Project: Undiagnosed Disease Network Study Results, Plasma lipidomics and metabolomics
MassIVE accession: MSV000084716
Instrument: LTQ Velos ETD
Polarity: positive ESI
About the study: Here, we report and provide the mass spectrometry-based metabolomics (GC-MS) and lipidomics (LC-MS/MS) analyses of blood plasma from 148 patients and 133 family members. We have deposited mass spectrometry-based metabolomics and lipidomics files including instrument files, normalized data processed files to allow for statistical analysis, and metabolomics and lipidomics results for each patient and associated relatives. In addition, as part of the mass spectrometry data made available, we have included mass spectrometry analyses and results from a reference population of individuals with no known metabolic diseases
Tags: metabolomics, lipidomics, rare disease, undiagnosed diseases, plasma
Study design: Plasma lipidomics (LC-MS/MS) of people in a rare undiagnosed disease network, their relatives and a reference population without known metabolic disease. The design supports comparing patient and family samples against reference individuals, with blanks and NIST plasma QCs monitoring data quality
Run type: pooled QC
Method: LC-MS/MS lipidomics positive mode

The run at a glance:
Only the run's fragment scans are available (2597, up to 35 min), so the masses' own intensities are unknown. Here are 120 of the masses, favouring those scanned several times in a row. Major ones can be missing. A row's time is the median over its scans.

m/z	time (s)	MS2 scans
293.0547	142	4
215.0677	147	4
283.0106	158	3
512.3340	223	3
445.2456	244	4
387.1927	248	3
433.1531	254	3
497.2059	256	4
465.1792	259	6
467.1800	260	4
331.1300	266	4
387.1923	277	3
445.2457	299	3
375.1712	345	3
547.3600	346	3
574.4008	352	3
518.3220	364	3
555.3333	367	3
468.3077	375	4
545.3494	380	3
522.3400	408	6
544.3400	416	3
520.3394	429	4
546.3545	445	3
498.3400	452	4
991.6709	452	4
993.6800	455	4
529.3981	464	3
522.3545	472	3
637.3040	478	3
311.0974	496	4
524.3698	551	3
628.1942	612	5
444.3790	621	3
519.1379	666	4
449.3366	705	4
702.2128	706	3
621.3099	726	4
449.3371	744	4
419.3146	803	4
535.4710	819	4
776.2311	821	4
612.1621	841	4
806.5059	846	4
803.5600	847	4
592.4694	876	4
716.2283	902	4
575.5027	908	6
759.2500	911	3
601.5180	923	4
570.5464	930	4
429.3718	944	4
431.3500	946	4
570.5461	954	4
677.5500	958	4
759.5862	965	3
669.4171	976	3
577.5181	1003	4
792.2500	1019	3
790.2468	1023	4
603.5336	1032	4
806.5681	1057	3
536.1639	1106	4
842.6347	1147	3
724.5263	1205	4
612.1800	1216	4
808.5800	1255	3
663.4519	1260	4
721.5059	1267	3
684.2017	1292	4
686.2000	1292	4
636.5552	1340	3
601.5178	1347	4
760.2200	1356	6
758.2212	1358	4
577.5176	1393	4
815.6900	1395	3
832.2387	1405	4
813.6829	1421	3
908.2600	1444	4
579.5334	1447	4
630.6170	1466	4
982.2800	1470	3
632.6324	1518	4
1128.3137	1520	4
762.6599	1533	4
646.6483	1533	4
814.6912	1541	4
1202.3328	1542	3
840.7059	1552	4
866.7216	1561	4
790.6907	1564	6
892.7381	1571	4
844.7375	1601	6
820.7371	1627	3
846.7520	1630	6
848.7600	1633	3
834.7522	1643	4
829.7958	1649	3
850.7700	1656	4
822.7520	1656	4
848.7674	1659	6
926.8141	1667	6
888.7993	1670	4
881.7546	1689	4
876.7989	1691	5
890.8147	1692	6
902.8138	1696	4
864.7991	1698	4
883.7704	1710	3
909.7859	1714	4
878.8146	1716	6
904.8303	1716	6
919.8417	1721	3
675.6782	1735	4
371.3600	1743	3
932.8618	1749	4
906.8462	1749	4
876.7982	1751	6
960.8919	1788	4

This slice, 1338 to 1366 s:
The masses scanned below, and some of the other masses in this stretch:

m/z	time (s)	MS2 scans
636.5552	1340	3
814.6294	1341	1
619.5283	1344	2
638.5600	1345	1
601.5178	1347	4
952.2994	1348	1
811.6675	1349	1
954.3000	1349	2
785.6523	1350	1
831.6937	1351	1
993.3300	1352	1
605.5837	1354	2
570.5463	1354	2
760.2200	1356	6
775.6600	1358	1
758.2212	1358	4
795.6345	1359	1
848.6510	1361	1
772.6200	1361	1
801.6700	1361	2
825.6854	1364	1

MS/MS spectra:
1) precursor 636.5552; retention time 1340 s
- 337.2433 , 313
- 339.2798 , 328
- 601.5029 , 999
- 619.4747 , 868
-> Ion formula probably C39H74NO5+. A better scan would help confirm this.

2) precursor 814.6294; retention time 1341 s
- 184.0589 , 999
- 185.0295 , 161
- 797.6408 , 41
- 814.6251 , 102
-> Composition C46H89NO8P+; not identified further. A better scan would help confirm this.

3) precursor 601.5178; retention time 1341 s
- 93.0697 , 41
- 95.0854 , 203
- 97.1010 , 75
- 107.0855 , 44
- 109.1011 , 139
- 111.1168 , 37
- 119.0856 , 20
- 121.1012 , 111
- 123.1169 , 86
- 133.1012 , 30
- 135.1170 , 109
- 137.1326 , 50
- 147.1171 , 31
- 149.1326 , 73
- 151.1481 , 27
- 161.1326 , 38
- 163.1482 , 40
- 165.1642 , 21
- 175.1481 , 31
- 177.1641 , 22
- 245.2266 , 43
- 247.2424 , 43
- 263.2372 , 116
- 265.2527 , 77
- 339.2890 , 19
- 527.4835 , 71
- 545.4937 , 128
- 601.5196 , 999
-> Assigned ions: 109.1011 C8H13+, 95.0854 C7H11+. Ion formula probably C39H69O4+.

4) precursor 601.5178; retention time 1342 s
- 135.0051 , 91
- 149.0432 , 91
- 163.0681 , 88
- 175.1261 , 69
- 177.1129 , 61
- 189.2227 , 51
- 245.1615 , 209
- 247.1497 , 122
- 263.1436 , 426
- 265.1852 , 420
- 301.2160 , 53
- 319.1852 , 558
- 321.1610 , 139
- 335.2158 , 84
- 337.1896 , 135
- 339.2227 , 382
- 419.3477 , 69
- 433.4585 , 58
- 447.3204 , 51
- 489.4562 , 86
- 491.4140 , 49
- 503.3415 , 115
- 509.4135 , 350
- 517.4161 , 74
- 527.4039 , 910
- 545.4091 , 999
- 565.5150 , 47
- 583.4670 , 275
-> Ion formula probably C39H69O4+. A better scan would help confirm this. Much of the strong signal is not assigned to this ion.

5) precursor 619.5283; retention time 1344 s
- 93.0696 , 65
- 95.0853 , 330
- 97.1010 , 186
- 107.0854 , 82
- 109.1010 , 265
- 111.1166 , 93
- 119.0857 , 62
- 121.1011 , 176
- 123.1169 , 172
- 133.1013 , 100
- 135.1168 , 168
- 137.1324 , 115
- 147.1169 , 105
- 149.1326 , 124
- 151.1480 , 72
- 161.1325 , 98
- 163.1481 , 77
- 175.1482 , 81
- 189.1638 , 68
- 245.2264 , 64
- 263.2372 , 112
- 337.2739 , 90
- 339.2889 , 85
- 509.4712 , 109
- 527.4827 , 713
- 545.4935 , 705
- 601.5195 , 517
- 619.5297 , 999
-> Likely formula C39H70O5 ([M+H]+, ion C39H71O5+).

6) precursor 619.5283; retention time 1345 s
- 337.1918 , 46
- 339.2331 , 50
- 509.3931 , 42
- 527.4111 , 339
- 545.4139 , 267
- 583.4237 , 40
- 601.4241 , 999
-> Composition C39H71O5+; not identified further. A better scan would help confirm this. Much of the strong signal is not assigned to this ion.

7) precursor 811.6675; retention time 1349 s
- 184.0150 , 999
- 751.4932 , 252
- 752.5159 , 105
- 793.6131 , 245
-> Ion formula probably C47H92N2O6P+.

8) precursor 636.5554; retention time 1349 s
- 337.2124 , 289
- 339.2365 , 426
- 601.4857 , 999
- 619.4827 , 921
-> Appears at about the same time as scan 5, and together they fit one molecule, C39H70O5, as [M+H]+ there and [M+NH4]+ here. The ion is then C39H74NO5+.

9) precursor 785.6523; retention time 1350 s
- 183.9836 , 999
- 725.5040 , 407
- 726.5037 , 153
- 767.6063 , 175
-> Ion formula probably C45H90N2O6P+. A better scan would help confirm this. Much of the strong signal is not assigned to this ion.

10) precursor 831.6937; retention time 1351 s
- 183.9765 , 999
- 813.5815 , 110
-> Ion formula probably C47H96N2O7P+. A better scan would help confirm this.

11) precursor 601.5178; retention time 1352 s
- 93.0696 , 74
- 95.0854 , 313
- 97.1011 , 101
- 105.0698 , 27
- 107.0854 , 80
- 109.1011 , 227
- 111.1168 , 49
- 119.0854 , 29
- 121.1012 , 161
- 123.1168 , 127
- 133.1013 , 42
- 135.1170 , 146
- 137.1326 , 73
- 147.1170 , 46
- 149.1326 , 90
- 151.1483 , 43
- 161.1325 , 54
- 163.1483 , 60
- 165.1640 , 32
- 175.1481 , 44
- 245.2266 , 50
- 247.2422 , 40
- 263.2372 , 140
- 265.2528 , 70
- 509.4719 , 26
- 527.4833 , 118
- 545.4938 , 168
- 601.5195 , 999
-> Elutes with scan 5, and together they fit one molecule, C39H70O5, as [M+H]+ there and [M+H-H2O]+ here. That would make the ion C39H69O4+.

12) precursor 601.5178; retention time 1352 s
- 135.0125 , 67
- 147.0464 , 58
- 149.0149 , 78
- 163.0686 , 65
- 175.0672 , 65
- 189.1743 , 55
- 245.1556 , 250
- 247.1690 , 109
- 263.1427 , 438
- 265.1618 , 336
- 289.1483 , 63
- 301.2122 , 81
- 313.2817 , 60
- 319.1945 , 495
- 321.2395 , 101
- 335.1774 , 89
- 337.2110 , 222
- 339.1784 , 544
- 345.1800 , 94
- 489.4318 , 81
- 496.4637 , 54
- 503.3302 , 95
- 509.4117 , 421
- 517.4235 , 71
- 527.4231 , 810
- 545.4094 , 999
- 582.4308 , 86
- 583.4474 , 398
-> Comes out with scan 5, and the two masses fit one molecule, C39H70O5, as [M+H]+ there and [M+H-H2O]+ here. So this ion is probably C39H69O4+.

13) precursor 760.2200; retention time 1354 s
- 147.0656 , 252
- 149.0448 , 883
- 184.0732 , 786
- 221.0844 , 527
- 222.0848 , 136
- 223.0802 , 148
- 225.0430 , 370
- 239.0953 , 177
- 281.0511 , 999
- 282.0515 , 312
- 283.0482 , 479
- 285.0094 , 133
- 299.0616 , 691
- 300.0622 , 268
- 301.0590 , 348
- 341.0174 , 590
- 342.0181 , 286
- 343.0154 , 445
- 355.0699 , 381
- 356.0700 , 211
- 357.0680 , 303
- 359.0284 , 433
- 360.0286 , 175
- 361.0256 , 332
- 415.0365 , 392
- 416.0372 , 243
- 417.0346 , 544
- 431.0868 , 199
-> Fragments with one fitting formula: 149.0448 C5H9O5+, 147.0656 C6H11O4+.

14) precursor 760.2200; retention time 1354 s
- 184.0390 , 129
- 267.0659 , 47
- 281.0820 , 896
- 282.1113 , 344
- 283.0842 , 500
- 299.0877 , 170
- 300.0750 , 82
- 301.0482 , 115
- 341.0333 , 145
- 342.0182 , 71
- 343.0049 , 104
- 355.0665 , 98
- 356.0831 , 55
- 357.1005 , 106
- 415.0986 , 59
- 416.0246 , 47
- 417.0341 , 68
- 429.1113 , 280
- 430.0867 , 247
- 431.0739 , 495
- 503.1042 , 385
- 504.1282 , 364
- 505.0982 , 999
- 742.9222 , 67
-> Likely siloxane background ion. A better scan would help confirm this.

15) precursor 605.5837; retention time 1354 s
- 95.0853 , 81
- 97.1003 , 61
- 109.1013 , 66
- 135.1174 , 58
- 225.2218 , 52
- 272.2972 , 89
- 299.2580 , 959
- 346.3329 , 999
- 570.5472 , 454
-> Mass differences fit H2O + NH3 to 570.5472. Fragments with one fitting formula: 109.1013 C8H13+, 95.0853 C7H11+.

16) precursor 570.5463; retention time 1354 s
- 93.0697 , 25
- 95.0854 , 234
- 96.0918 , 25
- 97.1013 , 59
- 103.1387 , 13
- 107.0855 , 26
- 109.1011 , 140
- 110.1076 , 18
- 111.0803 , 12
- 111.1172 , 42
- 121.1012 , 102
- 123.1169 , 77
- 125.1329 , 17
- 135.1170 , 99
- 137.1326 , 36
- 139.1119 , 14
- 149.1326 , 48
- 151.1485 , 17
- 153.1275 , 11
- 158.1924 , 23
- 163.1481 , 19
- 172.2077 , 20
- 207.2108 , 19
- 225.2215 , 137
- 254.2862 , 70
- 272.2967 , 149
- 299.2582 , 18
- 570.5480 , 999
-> Ion formula probably C35H72NO4+. A better scan would help confirm this.

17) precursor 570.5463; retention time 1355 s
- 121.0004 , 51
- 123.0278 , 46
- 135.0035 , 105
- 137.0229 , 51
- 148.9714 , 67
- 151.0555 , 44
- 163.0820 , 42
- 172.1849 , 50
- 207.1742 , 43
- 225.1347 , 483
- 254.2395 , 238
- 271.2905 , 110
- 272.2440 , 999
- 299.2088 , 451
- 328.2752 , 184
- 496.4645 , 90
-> Ion formula probably C35H72NO4+. A better scan would help confirm this.

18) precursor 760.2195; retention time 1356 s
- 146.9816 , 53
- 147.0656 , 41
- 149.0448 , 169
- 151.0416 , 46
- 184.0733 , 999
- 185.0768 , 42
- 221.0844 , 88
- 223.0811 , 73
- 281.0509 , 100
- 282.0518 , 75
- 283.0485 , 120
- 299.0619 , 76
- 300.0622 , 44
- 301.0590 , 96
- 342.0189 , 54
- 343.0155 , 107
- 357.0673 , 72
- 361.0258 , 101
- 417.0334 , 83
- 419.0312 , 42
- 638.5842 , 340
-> Likely siloxane background ion. A better scan would help confirm this.

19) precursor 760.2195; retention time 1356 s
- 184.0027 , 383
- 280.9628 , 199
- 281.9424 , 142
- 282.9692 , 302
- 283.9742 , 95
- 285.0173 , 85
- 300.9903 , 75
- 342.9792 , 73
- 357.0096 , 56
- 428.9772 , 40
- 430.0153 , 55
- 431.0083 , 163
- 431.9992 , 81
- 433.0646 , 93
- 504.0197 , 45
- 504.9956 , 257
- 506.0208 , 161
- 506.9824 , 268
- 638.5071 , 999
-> Likely siloxane background ion. A better scan would help confirm this.

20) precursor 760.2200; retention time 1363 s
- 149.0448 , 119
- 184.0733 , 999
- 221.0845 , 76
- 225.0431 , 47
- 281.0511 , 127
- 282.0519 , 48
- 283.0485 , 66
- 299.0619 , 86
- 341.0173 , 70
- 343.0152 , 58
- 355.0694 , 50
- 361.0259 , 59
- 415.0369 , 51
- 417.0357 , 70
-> Likely siloxane background ion.

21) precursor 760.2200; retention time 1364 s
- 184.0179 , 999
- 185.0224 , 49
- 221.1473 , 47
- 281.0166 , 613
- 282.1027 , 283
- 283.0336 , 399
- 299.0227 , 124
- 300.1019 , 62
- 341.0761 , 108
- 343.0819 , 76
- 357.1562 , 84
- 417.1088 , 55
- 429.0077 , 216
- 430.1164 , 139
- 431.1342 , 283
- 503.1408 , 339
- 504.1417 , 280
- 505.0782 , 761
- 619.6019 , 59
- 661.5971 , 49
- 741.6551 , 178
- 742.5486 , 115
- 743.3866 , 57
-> Likely siloxane background ion. A better scan would help confirm this.

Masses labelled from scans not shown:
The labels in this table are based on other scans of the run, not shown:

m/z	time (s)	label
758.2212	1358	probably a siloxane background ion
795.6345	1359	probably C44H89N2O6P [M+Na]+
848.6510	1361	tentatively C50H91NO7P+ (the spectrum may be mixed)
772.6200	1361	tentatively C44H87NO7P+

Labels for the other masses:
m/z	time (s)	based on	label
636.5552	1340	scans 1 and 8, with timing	probably [M+NH4]+ of the molecule that gives 619.5283 (C39H70O5)
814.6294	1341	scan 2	probably C46H89NO8P+
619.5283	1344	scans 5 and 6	probably C39H70O5 [M+H]+
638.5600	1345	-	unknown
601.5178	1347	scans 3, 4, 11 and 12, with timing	probably [M+H-H2O]+ of the molecule that gives 619.5283 (C39H70O5)
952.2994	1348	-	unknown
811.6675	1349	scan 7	tentatively C47H92N2O6P+
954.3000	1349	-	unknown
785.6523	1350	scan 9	tentatively C45H90N2O6P+ (the spectrum may be mixed)
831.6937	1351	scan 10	tentatively C47H96N2O7P+
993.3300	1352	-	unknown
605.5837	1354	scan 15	unknown
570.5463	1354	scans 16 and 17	tentatively C35H72NO4+
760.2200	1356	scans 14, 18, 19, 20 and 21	probably a siloxane background ion
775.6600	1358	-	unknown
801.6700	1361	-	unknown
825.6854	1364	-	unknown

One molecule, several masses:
- At 1344 s, 3 masses probably come from one molecule, C39H70O5: 619.5283 [M+H]+, 636.5552 [M+NH4]+ and 601.5178 [M+H-H2O]+.